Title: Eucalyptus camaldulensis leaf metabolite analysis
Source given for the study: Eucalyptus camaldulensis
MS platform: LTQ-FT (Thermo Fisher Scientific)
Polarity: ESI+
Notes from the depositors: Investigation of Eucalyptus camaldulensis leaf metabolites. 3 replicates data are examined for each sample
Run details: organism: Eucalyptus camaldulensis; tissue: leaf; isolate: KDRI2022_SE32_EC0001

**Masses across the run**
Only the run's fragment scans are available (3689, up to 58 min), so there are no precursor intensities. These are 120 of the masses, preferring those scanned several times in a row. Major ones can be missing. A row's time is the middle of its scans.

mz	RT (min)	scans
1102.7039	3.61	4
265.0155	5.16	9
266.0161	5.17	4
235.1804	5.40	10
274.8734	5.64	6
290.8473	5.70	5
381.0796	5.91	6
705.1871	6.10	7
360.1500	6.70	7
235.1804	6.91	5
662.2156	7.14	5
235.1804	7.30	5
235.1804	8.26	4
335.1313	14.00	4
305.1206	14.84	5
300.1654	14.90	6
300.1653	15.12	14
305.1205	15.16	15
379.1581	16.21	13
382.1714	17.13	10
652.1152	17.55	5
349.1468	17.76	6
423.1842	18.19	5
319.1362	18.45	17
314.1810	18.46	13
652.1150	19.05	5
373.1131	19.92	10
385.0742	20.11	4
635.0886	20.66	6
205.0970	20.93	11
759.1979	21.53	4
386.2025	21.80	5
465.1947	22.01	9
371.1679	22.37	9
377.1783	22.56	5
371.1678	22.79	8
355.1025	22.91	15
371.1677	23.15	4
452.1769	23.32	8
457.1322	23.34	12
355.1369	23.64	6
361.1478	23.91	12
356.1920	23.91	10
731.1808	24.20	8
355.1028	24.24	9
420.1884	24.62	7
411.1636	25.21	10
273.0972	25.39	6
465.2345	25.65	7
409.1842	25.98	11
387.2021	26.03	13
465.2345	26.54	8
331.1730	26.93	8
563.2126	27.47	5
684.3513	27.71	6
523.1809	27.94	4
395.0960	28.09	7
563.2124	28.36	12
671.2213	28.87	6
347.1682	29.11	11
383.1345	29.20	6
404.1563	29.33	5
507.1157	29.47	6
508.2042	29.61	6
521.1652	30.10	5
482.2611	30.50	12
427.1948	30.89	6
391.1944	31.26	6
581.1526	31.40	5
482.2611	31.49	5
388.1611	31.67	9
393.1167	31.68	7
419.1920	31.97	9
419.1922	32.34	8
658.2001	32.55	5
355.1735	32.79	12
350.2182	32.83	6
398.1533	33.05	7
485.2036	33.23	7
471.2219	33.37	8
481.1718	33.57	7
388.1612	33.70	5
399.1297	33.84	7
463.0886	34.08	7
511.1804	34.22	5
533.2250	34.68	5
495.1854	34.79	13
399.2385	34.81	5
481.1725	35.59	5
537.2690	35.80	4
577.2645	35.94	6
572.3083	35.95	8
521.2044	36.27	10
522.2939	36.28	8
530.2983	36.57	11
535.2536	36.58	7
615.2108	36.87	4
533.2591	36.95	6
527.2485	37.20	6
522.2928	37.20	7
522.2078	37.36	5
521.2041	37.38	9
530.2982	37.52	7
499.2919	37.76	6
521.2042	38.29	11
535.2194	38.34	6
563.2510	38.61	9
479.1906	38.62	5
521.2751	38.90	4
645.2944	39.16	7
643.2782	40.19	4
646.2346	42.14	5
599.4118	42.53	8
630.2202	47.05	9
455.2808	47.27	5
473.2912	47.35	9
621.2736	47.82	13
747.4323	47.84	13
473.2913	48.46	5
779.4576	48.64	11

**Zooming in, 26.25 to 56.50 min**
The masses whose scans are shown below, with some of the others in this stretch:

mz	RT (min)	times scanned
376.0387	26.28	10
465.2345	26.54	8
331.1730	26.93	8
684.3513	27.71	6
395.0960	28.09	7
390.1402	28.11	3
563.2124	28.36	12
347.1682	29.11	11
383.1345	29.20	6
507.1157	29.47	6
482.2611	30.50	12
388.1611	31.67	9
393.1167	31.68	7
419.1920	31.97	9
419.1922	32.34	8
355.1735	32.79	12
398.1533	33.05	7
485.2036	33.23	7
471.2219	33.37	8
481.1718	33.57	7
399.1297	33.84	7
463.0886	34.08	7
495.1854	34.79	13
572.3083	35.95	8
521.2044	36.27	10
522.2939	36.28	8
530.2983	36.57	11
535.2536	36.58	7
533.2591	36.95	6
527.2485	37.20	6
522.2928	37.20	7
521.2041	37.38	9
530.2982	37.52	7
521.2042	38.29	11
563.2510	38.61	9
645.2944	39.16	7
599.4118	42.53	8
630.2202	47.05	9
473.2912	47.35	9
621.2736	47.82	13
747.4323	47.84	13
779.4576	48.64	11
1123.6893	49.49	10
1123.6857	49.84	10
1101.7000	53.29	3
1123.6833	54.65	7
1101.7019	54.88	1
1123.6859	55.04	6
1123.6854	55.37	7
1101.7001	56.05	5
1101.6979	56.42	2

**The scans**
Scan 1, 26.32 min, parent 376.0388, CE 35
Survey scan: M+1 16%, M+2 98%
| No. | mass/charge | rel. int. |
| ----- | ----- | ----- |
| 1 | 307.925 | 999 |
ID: Tentative composition C15H17Cl3N3O2+. A better scan would help confirm this. Much of the strong signal is not assigned to this ion.

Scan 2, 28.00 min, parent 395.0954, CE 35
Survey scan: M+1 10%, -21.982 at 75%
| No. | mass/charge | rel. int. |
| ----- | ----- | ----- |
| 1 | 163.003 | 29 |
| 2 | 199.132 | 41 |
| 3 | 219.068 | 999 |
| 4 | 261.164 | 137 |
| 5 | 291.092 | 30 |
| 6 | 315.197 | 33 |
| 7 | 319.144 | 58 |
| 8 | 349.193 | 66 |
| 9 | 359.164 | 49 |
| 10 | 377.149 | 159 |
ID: Tentative composition C16H20NaO10+. A better scan would help confirm this.

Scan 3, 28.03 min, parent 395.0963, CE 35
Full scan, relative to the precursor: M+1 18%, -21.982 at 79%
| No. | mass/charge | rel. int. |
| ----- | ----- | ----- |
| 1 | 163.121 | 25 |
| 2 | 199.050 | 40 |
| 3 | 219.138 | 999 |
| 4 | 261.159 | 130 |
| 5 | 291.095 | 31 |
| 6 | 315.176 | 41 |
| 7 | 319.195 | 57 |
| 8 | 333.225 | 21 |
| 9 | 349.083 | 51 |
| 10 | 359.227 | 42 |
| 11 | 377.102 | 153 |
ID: Tentative composition C16H20NaO10+. A better scan would help confirm this. Estimated probability 0.75.
Ranked candidates for C16H20O10 [M+Na]+:
0.20 O=C(OCC(O)COC1OC(C(=O)O)C(O)C(O)C1O)c1ccccc1
0.80 none of these

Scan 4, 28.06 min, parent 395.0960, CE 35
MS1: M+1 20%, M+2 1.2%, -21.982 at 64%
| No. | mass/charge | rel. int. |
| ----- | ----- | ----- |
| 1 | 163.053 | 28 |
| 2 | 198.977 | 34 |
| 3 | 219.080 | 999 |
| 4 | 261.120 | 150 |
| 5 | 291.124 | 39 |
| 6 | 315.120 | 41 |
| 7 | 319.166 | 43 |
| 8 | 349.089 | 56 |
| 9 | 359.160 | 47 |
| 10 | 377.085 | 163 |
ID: Tentative composition C16H20NaO10+. A better scan would help confirm this. Estimated probability 0.75.
Ranked candidates for C16H20O10 [M+Na]+:
0.20 O=C(OCC(O)COC1OC(C(=O)O)C(O)C(O)C1O)c1ccccc1
0.80 none of these
Peak formulas, by exact mass:
377.085 = C16H18NaO9+ (H2O lost)
349.089 = C15H18NaO8+ (CH2O2 lost)

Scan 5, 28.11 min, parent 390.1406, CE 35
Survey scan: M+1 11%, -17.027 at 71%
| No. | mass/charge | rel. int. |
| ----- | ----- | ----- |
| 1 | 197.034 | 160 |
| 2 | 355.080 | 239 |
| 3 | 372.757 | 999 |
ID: Tentative composition C16H24NO10+. This ion alone may not settle the call. Much of the strong signal is not assigned to this ion.

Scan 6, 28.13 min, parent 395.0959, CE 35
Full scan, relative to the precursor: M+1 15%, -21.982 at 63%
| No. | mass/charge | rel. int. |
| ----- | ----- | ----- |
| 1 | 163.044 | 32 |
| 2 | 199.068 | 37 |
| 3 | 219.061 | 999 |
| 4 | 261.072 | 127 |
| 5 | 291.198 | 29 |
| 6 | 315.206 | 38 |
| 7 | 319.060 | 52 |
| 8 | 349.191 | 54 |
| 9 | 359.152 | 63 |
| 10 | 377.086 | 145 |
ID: Tentative composition C16H20NaO10+. Estimated probability 0.77.
Ranked candidates for C16H20O10 [M+Na]+:
0.27 O=C(OCC(O)COC1OC(C(=O)O)C(O)C(O)C1O)c1ccccc1
0.73 none of these
Peak formulas, by exact mass:
377.086 = C16H18NaO9+ (H2O lost)
261.072 = C12H14NaO5+ (C4H6O5 lost)
219.061 = C10H12NaO4+ (C6H8O6 lost)

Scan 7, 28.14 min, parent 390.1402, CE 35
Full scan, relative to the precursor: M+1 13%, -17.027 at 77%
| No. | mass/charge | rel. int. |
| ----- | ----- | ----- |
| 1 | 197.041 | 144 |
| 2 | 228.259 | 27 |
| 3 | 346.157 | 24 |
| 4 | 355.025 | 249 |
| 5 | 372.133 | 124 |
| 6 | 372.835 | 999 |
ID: Tentative composition C16H24NO10+. This ion alone may not settle the call. Much of the strong signal is not assigned to this ion.

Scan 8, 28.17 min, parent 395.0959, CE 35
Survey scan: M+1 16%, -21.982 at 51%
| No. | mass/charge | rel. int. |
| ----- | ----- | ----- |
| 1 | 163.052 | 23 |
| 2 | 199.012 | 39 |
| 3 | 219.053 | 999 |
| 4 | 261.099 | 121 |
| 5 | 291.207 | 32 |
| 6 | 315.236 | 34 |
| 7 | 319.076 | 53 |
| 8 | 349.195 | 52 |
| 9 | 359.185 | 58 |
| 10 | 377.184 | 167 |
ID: Tentative composition C16H20NaO10+. A better scan would help confirm this. Much of the strong signal is not assigned to this ion.

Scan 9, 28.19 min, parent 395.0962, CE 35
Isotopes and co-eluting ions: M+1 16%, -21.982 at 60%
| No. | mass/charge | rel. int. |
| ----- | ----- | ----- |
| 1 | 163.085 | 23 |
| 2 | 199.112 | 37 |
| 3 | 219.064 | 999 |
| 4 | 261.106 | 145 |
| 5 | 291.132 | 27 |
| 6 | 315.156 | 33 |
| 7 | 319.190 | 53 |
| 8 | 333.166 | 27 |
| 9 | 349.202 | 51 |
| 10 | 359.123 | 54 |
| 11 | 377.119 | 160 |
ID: Tentative composition C16H20NaO10+. A better scan would help confirm this. Estimated probability 0.75.
Ranked candidates for C16H20O10 [M+Na]+:
0.20 O=C(OCC(O)COC1OC(C(=O)O)C(O)C(O)C1O)c1ccccc1
0.80 none of these
Peak formulas, by exact mass:
219.064 = C10H12NaO4+ (C6H8O6 lost)

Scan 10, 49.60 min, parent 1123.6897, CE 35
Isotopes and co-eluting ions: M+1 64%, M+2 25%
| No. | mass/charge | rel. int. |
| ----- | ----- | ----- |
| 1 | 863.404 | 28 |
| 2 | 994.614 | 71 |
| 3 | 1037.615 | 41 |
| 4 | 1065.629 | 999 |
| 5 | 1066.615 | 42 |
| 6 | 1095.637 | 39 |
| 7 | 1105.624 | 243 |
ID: Tentative composition C60H92N8NaO11+. Estimated probability 0.62.
Peak formulas, by exact mass:
1066.615 = C57H85N7NaO11+ (C3H7N lost)

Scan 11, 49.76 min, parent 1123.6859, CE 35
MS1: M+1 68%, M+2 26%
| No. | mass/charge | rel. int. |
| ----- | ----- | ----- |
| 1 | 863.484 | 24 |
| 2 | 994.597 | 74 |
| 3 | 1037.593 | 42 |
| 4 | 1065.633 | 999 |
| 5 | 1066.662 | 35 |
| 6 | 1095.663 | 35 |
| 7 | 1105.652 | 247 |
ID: Tentative composition C60H92N8NaO11+. Estimated probability 0.63.
Peak formulas, by exact mass:
1037.593 = C56H82N6NaO11+ (C4H10N2 lost)

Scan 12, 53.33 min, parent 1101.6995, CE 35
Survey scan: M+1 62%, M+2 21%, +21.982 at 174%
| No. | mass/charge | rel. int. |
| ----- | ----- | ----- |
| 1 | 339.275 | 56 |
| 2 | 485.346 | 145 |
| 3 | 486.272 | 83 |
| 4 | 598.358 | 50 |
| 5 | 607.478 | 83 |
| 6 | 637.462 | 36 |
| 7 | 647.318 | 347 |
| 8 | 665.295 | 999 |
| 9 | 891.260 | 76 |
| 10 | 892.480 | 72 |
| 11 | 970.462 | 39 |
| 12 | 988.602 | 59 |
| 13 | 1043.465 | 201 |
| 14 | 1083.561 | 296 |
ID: Tentatively Aureobasidin A, CCC(C)C1NC(=O)C2CCCN2C(=O)C(Cc2ccccc2)N(C)C(=O)C(Cc2ccccc2)NC(=O)C(C(C)C)N(C)C(=O)C(C(C)CC)OC(=O)C(C(C)(C)O)N(C)C(=O)C(CC(C)C)NC(=O)C(C(C)C)N(C)C1=O or a related isomer (C60H92N8O11, [M+H]+). Estimated probability 0.55.
Ranked candidates for C60H92N8O11 [M+H]+:
0.34 Aureobasidin A, CCC(C)C1NC(=O)C2CCCN2C(=O)C(Cc2ccccc2)N(C)C(=O)C(Cc2ccccc2)NC(=O)C(C(C)C)N(C)C(=O)C(C(C)CC)OC(=O)C(C(C)(C)O)N(C)C(=O)C(CC(C)C)NC(=O)C(C(C)C)N(C)C1=O
0.66 none of these
Peak formulas, by exact mass:
988.602 = C55H82N5O11+ (C5H11N3 lost)
892.480 = C46H66N7O11+
339.275 = C18H35N4O2+

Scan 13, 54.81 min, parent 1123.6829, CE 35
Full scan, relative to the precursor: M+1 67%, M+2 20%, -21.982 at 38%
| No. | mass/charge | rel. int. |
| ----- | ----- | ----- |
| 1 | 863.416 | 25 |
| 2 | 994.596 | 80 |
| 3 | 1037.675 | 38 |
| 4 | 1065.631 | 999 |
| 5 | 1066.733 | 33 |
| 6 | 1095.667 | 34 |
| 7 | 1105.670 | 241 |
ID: Tentatively Aureobasidin A, CCC(C)C1NC(=O)C2CCCN2C(=O)C(Cc2ccccc2)N(C)C(=O)C(Cc2ccccc2)NC(=O)C(C(C)C)N(C)C(=O)C(C(C)CC)OC(=O)C(C(C)(C)O)N(C)C(=O)C(CC(C)C)NC(=O)C(C(C)C)N(C)C1=O or a related isomer (C60H92N8O11, [M+Na]+). This ion alone may not settle the call. Estimated probability 0.51.
Peak formulas, by exact mass:
1105.670 = C60H90N8NaO10+ (H2O lost)

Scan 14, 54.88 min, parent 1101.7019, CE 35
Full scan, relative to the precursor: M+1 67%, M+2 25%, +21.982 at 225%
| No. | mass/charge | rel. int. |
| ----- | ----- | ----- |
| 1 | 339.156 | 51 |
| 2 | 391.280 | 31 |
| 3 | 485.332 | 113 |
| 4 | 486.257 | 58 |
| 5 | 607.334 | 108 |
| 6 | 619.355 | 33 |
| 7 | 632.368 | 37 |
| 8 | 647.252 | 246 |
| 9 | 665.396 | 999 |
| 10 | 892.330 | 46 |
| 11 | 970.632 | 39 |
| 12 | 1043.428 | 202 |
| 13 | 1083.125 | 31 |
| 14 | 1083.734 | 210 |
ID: Tentatively Aureobasidin A, CCC(C)C1NC(=O)C2CCCN2C(=O)C(Cc2ccccc2)N(C)C(=O)C(Cc2ccccc2)NC(=O)C(C(C)C)N(C)C(=O)C(C(C)CC)OC(=O)C(C(C)(C)O)N(C)C(=O)C(CC(C)C)NC(=O)C(C(C)C)N(C)C1=O or a related isomer (C60H92N8O11, [M+H]+). Estimated probability 0.57.

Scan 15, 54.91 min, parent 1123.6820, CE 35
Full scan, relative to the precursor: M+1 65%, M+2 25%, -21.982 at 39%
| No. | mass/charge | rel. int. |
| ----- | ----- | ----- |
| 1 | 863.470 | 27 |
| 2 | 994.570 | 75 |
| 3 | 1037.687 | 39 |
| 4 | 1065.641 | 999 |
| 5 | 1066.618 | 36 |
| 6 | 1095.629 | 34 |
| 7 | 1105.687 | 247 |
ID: Tentative composition C60H92N8NaO11+. This ion alone may not settle the call.

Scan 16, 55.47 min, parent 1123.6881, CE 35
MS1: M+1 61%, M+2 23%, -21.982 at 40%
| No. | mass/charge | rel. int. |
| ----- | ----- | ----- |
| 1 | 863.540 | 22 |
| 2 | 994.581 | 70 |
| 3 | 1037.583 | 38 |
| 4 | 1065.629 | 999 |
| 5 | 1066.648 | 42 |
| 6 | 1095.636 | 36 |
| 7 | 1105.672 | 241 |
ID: Tentative composition C60H92N8NaO11+. Estimated probability 0.61.
Peak formulas, by exact mass:
1105.672 = C60H90N8NaO10+ (H2O lost)

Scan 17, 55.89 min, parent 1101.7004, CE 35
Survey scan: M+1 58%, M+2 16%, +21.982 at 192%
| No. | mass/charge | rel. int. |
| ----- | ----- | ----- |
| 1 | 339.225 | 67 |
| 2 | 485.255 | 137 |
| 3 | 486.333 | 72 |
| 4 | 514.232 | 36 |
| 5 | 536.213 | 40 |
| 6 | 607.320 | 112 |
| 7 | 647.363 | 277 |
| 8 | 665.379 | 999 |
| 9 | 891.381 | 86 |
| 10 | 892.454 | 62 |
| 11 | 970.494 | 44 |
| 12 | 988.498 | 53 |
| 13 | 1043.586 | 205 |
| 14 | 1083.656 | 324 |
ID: Tentatively Aureobasidin A, CCC(C)C1NC(=O)C2CCCN2C(=O)C(Cc2ccccc2)N(C)C(=O)C(Cc2ccccc2)NC(=O)C(C(C)C)N(C)C(=O)C(C(C)CC)OC(=O)C(C(C)(C)O)N(C)C(=O)C(CC(C)C)NC(=O)C(C(C)C)N(C)C1=O or a related isomer (C60H92N8O11, [M+H]+). Estimated probability 0.57.

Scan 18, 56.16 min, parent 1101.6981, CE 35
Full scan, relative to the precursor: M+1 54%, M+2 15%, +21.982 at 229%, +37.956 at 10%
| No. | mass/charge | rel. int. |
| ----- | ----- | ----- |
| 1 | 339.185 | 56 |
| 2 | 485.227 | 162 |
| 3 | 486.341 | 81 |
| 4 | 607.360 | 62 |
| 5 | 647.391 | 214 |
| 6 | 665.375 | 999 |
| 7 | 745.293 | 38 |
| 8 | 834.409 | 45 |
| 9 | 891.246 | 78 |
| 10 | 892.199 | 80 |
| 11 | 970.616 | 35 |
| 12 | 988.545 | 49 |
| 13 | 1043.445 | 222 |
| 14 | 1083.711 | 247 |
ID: Tentatively Aureobasidin A, CCC(C)C1NC(=O)C2CCCN2C(=O)C(Cc2ccccc2)N(C)C(=O)C(Cc2ccccc2)NC(=O)C(C(C)C)N(C)C(=O)C(C(C)CC)OC(=O)C(C(C)(C)O)N(C)C(=O)C(CC(C)C)NC(=O)C(C(C)C)N(C)C1=O or a related isomer (C60H92N8O11, [M+H]+). Estimated probability 0.57.
Peak formulas, by exact mass:
834.409 = C42H56N7O11+

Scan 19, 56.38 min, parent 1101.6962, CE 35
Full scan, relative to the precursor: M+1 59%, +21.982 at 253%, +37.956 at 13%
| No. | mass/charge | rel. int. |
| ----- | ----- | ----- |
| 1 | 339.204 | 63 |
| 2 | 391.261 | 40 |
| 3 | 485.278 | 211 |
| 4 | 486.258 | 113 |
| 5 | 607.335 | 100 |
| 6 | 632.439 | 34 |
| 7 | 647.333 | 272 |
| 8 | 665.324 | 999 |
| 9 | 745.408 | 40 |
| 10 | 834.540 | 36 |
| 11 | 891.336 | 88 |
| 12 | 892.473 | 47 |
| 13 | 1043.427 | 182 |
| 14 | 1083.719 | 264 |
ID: Tentatively Aureobasidin A, CCC(C)C1NC(=O)C2CCCN2C(=O)C(Cc2ccccc2)N(C)C(=O)C(Cc2ccccc2)NC(=O)C(C(C)C)N(C)C(=O)C(C(C)CC)OC(=O)C(C(C)(C)O)N(C)C(=O)C(CC(C)C)NC(=O)C(C(C)C)N(C)C1=O or a related isomer (C60H92N8O11, [M+H]+). Estimated probability 0.55.
Ranked candidates for C60H92N8O11 [M+H]+:
0.34 Aureobasidin A, CCC(C)C1NC(=O)C2CCCN2C(=O)C(Cc2ccccc2)N(C)C(=O)C(Cc2ccccc2)NC(=O)C(C(C)C)N(C)C(=O)C(C(C)CC)OC(=O)C(C(C)(C)O)N(C)C(=O)C(CC(C)C)NC(=O)C(C(C)C)N(C)C1=O
0.66 none of these

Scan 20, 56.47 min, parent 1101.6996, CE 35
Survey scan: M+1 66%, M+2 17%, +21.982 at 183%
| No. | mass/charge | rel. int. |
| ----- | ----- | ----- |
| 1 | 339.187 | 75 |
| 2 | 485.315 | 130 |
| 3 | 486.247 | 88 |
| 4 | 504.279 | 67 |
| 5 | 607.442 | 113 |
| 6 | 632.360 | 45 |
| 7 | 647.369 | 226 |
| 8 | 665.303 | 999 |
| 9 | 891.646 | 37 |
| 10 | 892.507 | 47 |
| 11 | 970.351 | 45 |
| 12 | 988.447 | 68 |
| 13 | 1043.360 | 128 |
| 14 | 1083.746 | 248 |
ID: Tentatively Aureobasidin A, CCC(C)C1NC(=O)C2CCCN2C(=O)C(Cc2ccccc2)N(C)C(=O)C(Cc2ccccc2)NC(=O)C(C(C)C)N(C)C(=O)C(C(C)CC)OC(=O)C(C(C)(C)O)N(C)C(=O)C(CC(C)C)NC(=O)C(C(C)C)N(C)C1=O or a related isomer (C60H92N8O11, [M+H]+). Estimated probability 0.57.
Peak formulas, by exact mass:
892.507 = C48H70N5O11+

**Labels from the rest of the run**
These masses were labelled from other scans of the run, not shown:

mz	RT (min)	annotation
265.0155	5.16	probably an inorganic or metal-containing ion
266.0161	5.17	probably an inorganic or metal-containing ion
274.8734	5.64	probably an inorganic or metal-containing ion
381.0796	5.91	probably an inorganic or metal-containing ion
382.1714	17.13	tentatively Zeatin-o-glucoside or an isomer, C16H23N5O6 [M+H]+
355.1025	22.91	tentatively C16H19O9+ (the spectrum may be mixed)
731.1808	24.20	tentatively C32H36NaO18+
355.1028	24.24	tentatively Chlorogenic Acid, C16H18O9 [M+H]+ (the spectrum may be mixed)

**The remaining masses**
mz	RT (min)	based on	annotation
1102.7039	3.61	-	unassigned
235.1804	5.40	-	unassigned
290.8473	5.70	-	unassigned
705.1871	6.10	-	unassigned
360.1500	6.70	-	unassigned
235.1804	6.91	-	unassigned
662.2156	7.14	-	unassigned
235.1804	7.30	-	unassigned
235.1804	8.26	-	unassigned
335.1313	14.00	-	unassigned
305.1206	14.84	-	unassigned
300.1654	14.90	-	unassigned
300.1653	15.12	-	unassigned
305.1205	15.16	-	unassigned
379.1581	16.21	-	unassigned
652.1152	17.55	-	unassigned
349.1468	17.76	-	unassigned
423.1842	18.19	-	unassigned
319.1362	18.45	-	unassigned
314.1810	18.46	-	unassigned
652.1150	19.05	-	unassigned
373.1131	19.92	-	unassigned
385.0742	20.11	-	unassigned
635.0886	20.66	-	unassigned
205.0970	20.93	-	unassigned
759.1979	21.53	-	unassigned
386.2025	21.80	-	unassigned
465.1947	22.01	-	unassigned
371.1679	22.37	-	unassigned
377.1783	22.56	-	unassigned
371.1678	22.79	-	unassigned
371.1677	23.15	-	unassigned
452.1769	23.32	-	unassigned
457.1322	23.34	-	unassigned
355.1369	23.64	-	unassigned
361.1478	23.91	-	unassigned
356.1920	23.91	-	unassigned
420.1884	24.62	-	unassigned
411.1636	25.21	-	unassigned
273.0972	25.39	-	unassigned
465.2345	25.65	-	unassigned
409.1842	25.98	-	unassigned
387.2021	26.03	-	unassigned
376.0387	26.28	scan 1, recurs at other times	tentatively C15H17Cl3N3O2+ (the spectrum may be mixed) (perhaps background, or a peak's tail)
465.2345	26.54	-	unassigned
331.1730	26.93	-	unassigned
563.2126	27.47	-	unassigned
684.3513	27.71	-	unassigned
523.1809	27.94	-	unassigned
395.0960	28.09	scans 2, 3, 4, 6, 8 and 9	tentatively C16H20NaO10+
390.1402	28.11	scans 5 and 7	tentatively C16H24NO10+ (the spectrum may be mixed)
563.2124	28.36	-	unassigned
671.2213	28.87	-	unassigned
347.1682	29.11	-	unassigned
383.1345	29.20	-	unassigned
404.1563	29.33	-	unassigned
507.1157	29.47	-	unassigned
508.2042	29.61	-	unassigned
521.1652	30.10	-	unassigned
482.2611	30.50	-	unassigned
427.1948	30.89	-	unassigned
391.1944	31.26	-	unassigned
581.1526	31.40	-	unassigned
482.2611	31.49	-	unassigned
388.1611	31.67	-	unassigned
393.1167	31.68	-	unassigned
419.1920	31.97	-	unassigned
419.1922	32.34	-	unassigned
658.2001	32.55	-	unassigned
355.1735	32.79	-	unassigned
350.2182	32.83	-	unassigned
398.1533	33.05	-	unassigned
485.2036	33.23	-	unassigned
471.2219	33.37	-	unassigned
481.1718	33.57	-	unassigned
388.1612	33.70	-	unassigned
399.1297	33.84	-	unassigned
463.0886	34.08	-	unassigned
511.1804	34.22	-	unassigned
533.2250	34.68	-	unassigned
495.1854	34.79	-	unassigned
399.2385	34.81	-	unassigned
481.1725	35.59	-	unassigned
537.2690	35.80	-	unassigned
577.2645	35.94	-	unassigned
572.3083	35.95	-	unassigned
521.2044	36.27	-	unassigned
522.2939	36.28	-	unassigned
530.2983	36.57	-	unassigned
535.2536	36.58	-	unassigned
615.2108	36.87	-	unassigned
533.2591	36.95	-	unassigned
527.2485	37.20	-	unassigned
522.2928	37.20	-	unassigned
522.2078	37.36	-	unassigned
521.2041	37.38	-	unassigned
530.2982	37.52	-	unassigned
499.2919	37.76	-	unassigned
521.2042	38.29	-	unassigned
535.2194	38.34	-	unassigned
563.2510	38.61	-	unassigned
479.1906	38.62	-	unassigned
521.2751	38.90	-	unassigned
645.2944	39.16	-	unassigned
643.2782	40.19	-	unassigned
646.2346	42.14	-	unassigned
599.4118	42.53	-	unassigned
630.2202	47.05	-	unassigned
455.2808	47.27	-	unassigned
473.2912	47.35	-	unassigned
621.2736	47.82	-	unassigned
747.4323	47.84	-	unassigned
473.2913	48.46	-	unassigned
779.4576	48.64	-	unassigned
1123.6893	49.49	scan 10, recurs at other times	tentatively C60H92N8NaO11+ (perhaps background, or a peak's tail)
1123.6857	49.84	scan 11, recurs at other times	tentatively C60H92N8NaO11+ (perhaps background, or a peak's tail)
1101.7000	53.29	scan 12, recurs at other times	tentatively Aureobasidin A or an isomer, C60H92N8O11 [M+H]+ (perhaps background, or a peak's tail)
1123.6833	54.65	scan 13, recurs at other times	tentatively Aureobasidin A or an isomer, C60H92N8O11 [M+Na]+ (perhaps background, or a peak's tail)
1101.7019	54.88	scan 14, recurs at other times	tentatively Aureobasidin A or an isomer, C60H92N8O11 [M+H]+ (perhaps background, or a peak's tail)
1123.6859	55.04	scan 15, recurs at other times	tentatively C60H92N8NaO11+ (perhaps background, or a peak's tail)
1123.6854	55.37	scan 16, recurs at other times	tentatively C60H92N8NaO11+ (perhaps background, or a peak's tail)
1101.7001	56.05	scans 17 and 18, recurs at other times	tentatively Aureobasidin A or an isomer, C60H92N8O11 [M+H]+ (perhaps background, or a peak's tail)
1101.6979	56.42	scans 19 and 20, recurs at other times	tentatively Aureobasidin A or an isomer, C60H92N8O11 [M+H]+ (perhaps background, or a peak's tail)